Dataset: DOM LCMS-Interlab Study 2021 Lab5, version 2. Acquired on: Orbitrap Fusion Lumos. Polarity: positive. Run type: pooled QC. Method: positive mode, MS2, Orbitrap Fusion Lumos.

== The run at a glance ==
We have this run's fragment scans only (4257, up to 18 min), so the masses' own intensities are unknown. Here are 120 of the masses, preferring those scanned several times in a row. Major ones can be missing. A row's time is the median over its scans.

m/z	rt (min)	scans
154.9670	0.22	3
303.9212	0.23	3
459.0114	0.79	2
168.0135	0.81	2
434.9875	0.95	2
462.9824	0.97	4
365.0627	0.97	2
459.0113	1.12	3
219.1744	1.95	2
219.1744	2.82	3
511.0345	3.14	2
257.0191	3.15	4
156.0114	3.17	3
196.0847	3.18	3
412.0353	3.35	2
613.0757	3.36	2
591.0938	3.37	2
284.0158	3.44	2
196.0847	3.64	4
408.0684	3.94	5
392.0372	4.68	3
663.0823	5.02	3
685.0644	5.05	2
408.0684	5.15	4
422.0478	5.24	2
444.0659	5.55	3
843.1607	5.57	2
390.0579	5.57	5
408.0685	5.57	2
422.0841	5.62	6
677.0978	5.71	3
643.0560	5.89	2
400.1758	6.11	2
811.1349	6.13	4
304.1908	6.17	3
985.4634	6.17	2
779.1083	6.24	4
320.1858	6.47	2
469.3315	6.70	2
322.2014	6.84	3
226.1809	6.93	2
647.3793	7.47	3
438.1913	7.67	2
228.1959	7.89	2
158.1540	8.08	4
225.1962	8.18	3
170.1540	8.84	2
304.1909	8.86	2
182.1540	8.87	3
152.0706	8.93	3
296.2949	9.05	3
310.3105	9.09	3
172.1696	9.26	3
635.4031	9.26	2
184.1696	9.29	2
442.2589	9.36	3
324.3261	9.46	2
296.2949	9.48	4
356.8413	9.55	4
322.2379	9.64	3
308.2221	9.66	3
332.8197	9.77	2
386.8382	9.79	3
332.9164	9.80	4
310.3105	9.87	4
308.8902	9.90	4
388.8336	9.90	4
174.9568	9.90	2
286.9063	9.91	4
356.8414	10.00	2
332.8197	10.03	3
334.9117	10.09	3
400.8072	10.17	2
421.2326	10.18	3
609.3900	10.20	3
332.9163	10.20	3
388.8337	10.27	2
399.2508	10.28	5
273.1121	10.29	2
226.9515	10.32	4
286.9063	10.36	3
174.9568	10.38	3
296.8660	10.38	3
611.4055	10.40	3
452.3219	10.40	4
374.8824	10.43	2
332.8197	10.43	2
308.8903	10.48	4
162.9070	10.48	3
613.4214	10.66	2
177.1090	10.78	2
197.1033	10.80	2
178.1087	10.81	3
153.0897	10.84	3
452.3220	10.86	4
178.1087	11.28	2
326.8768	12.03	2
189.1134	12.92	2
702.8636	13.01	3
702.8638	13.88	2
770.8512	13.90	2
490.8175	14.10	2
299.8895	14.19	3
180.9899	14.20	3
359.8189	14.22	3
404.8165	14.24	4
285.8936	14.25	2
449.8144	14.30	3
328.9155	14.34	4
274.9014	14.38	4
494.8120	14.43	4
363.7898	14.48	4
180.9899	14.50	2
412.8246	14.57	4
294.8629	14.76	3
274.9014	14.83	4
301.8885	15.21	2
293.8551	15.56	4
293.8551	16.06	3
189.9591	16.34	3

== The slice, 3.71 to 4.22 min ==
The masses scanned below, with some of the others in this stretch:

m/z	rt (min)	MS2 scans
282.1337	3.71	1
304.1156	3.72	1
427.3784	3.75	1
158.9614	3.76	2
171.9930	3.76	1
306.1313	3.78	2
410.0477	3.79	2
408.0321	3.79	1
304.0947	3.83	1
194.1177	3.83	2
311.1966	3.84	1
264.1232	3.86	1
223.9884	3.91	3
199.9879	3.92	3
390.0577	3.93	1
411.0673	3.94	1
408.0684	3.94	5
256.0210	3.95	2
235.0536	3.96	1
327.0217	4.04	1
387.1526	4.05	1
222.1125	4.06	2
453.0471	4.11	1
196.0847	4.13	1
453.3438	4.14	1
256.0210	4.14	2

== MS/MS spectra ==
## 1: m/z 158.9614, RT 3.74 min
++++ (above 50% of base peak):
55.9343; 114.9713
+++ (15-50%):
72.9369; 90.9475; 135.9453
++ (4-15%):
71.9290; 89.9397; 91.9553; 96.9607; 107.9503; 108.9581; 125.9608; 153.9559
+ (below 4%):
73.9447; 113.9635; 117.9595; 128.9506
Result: Likely salt cluster ion. Confidence 0.80.

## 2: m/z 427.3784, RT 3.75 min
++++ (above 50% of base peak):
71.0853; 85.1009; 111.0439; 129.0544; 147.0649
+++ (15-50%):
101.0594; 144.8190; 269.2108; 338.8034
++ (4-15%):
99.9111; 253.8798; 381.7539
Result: C26H51O4+; most likely C26H50O4 as [M+H]+. No structure assigned. Confidence 0.97.
Peak assignments:
- 71.0853: C5H11+
- 85.1009: C6H13+
- 101.0594: C5H9O2+
- 111.0439: C6H7O2+
- 129.0544: C6H9O3+
- 147.0649: C6H11O4+
- 269.2108: C16H29O3+

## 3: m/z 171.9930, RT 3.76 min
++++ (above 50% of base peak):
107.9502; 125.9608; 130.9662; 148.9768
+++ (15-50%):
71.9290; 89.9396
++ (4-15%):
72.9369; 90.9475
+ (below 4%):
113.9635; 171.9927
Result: Likely inorganic or metal-containing ion. Confidence 0.80.

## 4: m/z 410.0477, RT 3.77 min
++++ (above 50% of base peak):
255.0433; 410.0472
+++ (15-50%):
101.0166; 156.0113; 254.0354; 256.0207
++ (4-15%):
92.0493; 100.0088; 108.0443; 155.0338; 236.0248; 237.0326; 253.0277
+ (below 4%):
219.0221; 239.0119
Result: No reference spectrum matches. Ranked ion formulas (unconfirmed): C16H16N3O6S2+, score 0.89. The first would be C16H15N3O6S2 as [M+H]+. If C16H16N3O6S2+: assigned product ions: 256.0207 C9H10N3O2S2+, 255.0433 C10H11N2O4S+, 253.0277 C10H9N2O4S+, 237.0326 C10H9N2O3S+, 156.0113 C6H6NO2S+, 155.0338 C7H7O4+, 108.0443 C6H6NO+, 101.0166 C3H5N2S+, 92.0493 C6H6N+.

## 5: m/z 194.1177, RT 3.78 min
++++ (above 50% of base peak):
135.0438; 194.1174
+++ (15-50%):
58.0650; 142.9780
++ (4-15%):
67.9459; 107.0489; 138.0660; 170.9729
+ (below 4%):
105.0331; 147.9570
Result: C11H16NO2+; most likely C11H15NO2 as [M+H]+. No structure assigned. A better scan would help confirm this. Confidence 0.92.
Peak assignments:
- 58.0650: C3H8N+
- 107.0489: C7H7O+ loss of C4H9NO
- 135.0438: C8H7O2+ loss of C3H9N
- 194.1174: precursor

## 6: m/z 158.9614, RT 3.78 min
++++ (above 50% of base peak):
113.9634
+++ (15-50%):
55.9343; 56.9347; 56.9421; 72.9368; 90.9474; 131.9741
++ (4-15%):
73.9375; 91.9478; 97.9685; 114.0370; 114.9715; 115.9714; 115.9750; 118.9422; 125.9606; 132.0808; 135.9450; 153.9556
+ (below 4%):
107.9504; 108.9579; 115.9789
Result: Likely salt cluster ion. Confidence 0.80.

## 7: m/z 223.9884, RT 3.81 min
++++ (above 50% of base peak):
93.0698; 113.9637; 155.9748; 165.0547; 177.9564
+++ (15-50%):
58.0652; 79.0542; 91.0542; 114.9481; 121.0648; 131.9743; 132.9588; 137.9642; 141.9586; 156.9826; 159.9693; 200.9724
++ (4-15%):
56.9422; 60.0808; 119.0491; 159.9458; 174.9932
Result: Likely inorganic or metal-containing ion. Confidence 0.80.

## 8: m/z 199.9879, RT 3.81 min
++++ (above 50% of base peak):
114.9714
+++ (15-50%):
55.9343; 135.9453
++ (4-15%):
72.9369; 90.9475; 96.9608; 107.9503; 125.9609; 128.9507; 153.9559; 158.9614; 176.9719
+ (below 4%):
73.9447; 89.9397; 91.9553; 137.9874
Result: Likely inorganic or metal-containing ion. Confidence 0.80.

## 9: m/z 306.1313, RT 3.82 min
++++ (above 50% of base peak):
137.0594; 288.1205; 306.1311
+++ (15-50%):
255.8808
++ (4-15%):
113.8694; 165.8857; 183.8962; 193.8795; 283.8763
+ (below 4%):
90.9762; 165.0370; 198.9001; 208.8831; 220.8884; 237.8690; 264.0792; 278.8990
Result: Composition C14H21NNaO5+; not identified further. Another ion of the same compound would help confirm this. Confidence 0.94.
Peak assignments:
- 137.0594: C8H9O2+
- 288.1205: C14H19NNaO4+ loss of H2O
- 306.1311: precursor

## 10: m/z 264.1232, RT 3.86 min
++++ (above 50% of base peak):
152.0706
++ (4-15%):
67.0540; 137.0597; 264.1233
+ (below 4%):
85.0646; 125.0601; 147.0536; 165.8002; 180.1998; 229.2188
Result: Composition C14H18NO4+; not identified further. Confidence 0.99.
Peak assignments:
- 67.0540: C5H7+
- 137.0597: C8H9O2+
- 152.0706: C8H10NO2+
- 264.1233: precursor

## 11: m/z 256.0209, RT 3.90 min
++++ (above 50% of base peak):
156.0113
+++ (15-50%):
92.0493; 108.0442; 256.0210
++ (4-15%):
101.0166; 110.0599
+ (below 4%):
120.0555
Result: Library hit: Sulfathiazole; C9H9N3O2S2; [M+H]+; Nc1ccc(S(=O)(=O)Nc2nccs2)cc1.
Peak assignments:
- 92.0493: C6H6N+
- 101.0166: C3H5N2S+
- 108.0442: C6H6NO+
- 110.0599: C6H8NO+
- 120.0555: C6H6N3+
- 156.0113: C6H6NO2S+
- 256.0210: precursor

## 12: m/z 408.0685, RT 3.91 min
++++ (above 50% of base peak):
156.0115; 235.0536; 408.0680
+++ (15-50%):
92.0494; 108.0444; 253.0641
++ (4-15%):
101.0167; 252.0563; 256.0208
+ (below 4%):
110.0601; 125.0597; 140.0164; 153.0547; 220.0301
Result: Tentative composition C17H18N3O5S2+. Confidence 0.66. Likely class: Benzene and substituted derivatives.
Peak assignments:
- 92.0494: C6H6N+
- 101.0167: C3H5N2S+
- 108.0444: C6H6NO+
- 153.0547: C8H9O3+
- 156.0115: C6H6NO2S+
- 235.0536: C11H11N2O2S+
- 252.0563: C11H12N2O3S+•
- 253.0641: C11H13N2O3S+
- 256.0208: C9H10N3O2S2+
- 408.0680: precursor

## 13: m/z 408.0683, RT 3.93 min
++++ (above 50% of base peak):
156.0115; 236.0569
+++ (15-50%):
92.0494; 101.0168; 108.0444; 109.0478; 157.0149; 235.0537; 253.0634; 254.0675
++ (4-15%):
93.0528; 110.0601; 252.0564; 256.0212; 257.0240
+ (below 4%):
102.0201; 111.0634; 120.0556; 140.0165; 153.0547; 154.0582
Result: Composition C17H18N3O5S2+; not identified further. Another ion of the same compound would help confirm this. Confidence 0.93.
Peak assignments:
- 92.0494: C6H6N+
- 101.0168: C3H5N2S+
- 108.0444: C6H6NO+
- 110.0601: C6H8NO+
- 156.0115: C6H6NO2S+
- 235.0537: C11H11N2O2S+
- 236.0569: C14H8N2O2+•
- 253.0634: C11H13N2O3S+
- 254.0675: C14H10N2O3+•
- 256.0212: C9H10N3O2S2+
- 257.0240: C12H7N3O2S+•

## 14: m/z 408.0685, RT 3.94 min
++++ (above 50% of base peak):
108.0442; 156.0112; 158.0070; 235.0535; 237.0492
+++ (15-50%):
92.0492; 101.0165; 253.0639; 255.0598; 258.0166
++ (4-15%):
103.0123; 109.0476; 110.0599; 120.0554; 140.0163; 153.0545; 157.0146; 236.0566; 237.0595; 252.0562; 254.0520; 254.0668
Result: Composition C17H18N3O5S2+; not identified further. Another ion of the same compound would help confirm this. Confidence 0.91.
Peak assignments:
- 92.0492: C6H6N+
- 101.0165: C3H5N2S+
- 108.0442: C6H6NO+
- 110.0599: C6H8NO+
- 120.0554: C6H6N3+
- 140.0163: C6H6NOS+
- 153.0545: C8H9O3+
- 156.0112: C6H6NO2S+
- 235.0535: C11H11N2O2S+
- 252.0562: C11H12N2O3S+•
- 253.0639: C11H13N2O3S+

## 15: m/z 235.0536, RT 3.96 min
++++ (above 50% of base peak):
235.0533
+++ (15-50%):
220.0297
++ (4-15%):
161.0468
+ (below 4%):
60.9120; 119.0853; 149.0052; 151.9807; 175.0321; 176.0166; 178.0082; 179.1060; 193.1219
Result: Tentative composition C11H11N2O2S+. Confidence 0.78.
Peak assignments:
- 119.0853: C9H11+
- 149.0052: C8H5OS+ loss of C3H6N2O
- 161.0468: C9H7NO2+•
- 175.0321: C9H7N2S+ loss of C2H4O2
- 176.0166: C9H6NOS+ loss of C2H5NO
- 178.0082: C9H6O2S+•
- 220.0297: C10H8N2O2S+•
- 235.0533: precursor

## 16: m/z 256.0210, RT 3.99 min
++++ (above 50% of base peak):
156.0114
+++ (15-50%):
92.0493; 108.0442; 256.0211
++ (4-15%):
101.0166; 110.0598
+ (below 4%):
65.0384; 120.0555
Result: Sulfathiazole, C9H9N3O2S2, [M+H]+, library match (level 2). SMILES Nc1ccc(S(=O)(=O)Nc2nccs2)cc1 Stereochemistry is not determined.
Peak assignments:
- 65.0384: C5H5+
- 92.0493: C6H6N+
- 101.0166: C3H5N2S+
- 108.0442: C6H6NO+
- 110.0598: C6H8NO+
- 120.0555: C6H6N3+
- 156.0114: C6H6NO2S+
- 256.0211: precursor

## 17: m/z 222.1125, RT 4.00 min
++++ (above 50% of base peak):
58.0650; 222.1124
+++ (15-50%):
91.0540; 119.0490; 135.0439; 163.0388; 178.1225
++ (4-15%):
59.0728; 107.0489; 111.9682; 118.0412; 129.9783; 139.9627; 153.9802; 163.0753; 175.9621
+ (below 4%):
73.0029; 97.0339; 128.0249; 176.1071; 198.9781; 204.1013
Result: Composition C12H16NO3+; not identified further. Confidence 1.00.
Peak assignments:
- 58.0650: C3H8N+
- 91.0540: C7H7+
- 107.0489: C7H7O+
- 118.0412: C8H6O+•
- 119.0490: C8H7O+
- 135.0439: C8H7O2+ loss of C4H9NO
- 163.0388: C9H7O3+ loss of C3H9N
- 163.0753: C10H11O2+ loss of C2H5NO
- 176.1071: C11H14NO+ loss of CH2O2
- 178.1225: C11H16NO+ loss of CO2
- 204.1013: C12H14NO2+ loss of H2O
- 222.1124: precursor

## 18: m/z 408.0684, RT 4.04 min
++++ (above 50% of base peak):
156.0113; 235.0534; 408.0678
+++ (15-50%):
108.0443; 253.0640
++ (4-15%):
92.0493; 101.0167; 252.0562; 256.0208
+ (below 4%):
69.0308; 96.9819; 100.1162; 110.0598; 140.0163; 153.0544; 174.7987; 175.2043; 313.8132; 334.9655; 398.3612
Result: Tentative composition C17H18N3O5S2+. Confidence 0.66. Likely class: Benzene and substituted derivatives.
Peak assignments:
- 92.0493: C6H6N+
- 101.0167: C3H5N2S+
- 108.0443: C6H6NO+
- 156.0113: C6H6NO2S+
- 235.0534: C11H11N2O2S+
- 252.0562: C11H12N2O3S+•
- 253.0640: C11H13N2O3S+
- 256.0208: C9H10N3O2S2+
- 408.0678: precursor

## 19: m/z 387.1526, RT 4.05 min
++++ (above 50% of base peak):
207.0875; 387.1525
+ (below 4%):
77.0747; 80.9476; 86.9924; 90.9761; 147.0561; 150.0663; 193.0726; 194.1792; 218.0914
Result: C16H19N8O4+; most likely C16H18N8O4 as [M+H]+. No structure assigned. Confidence 0.92. Likely class: Imidazopyrimidines.
Peak assignments:
- 207.0875: C9H11N4O2+
- 387.1525: precursor
Possible structures for C16H18N8O4 [M+H]+ (probability):
- Cn1c(=O)c2c(ncn2CCn2cnc3c2c(=O)n(C)c(=O)n3C)n(C)c1=O 0.41
- Cn1cnc2c1c(=O)n(CCn1c(=O)c3c(ncn3C)n(C)c1=O)c(=O)n2C 0.05
- CC(c1nc2c([nH]1)c(=O)n(C)c(=O)n2C)c1nc2c([nH]1)c(=O)n(C)c(=O)n2C 0.03
- none of these 0.51

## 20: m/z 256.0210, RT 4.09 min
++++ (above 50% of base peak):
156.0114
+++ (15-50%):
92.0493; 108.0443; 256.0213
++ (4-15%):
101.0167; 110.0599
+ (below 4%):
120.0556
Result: Neutral formula C9H9N3O2S2 ([M+H]+); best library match Sulfathiazole, SMILES Nc1ccc(S(=O)(=O)Nc2nccs2)cc1. (Benzenoids / Benzene and substituted derivatives).
Peak assignments:
- 92.0493: C6H6N+
- 101.0167: C3H5N2S+
- 108.0443: C6H6NO+
- 110.0599: C6H8NO+
- 120.0556: C6H6N3+
- 156.0114: C6H6NO2S+
- 256.0213: precursor

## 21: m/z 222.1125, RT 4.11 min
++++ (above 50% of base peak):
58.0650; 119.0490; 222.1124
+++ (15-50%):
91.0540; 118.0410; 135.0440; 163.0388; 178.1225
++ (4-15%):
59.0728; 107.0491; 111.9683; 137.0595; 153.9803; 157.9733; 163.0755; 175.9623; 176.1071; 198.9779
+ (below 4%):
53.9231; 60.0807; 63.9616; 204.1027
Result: Composition C12H16NO3+; not identified further. Confidence 1.00.
Peak assignments:
- 58.0650: C3H8N+
- 60.0807: C3H10N+
- 91.0540: C7H7+
- 107.0491: C7H7O+
- 118.0410: C8H6O+•
- 119.0490: C8H7O+
- 135.0440: C8H7O2+ loss of C4H9NO
- 137.0595: C8H9O2+ loss of C4H7NO
- 163.0388: C9H7O3+ loss of C3H9N
- 163.0755: C10H11O2+ loss of C2H5NO
- 176.1071: C11H14NO+ loss of CH2O2
- 178.1225: C11H16NO+ loss of CO2
- 222.1124: precursor

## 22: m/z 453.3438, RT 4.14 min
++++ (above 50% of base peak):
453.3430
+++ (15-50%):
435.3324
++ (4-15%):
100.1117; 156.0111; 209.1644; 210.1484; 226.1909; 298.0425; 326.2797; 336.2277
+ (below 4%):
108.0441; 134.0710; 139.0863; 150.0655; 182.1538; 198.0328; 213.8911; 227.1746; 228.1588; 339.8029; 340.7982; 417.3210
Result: Composition C24H45N4O4+; not identified further. Confidence 1.00. Likely class: Lactams.
Peak assignments:
- 100.1117: C6H14N+
- 134.0710: C7H8N3+
- 139.0863: C7H11N2O+
- 150.0655: C7H8N3O+
- 182.1538: C11H20NO+
- 209.1644: C12H21N2O+
- 210.1484: C12H20NO2+
- 226.1909: C12H24N3O+
- 227.1746: C12H23N2O2+
- 228.1588: C12H22NO3+
- 326.2797: C18H36N3O2+
- 336.2277: C18H30N3O3+
- 417.3210: C24H41N4O2+ loss of 2 H2O
- 435.3324: C24H43N4O3+ loss of H2O
- 453.3430: precursor

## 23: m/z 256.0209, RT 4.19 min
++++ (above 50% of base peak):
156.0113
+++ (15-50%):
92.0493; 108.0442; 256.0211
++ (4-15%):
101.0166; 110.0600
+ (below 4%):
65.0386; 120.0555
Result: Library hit: Sulfathiazole; C9H9N3O2S2; [M+H]+; c1(NS(=O)(=O)c2ccc(N)cc2)nccs1. Compound class: Benzene and substituted derivatives.
Peak assignments:
- 65.0386: C5H5+
- 92.0493: C6H6N+
- 101.0166: C3H5N2S+
- 108.0442: C6H6NO+
- 110.0600: C6H8NO+
- 120.0555: C6H6N3+
- 156.0113: C6H6NO2S+
- 256.0211: precursor

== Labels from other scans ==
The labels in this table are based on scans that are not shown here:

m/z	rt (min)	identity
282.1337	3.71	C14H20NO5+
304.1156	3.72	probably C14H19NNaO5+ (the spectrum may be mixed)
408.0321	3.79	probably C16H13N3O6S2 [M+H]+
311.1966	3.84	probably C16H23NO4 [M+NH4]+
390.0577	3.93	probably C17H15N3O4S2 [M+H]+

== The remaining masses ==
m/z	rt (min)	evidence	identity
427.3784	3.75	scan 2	probably C26H50O4 [M+H]+
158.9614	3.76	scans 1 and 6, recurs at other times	probably a salt cluster ion (perhaps background, or a peak's tail)
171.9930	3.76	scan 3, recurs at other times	probably an inorganic or metal-containing ion (perhaps background, or a peak's tail)
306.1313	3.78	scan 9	probably C14H21NNaO5+
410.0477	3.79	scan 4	unknown
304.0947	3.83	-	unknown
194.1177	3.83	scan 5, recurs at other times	probably C11H15NO2 [M+H]+ (perhaps background, or a peak's tail)
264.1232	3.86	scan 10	C14H18NO4+
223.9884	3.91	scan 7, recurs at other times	probably an inorganic or metal-containing ion (perhaps background, or a peak's tail)
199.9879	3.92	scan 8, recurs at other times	probably an inorganic or metal-containing ion (perhaps background, or a peak's tail)
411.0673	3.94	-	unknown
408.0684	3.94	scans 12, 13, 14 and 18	tentatively C17H18N3O5S2+
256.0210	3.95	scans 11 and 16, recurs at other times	putatively Sulfathiazole, C9H9N3O2S2 [M+H]+, often an added standard (perhaps background, or a peak's tail)
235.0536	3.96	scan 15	tentatively C11H11N2O2S+
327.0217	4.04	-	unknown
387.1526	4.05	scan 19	probably C16H18N8O4 [M+H]+
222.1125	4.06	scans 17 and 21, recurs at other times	C12H16NO3+ (perhaps background, or a peak's tail)
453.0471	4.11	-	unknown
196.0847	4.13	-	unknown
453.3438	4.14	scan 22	C24H45N4O4+
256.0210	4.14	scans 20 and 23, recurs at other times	putatively Sulfathiazole, C9H9N3O2S2 [M+H]+, often an added standard (perhaps background, or a peak's tail)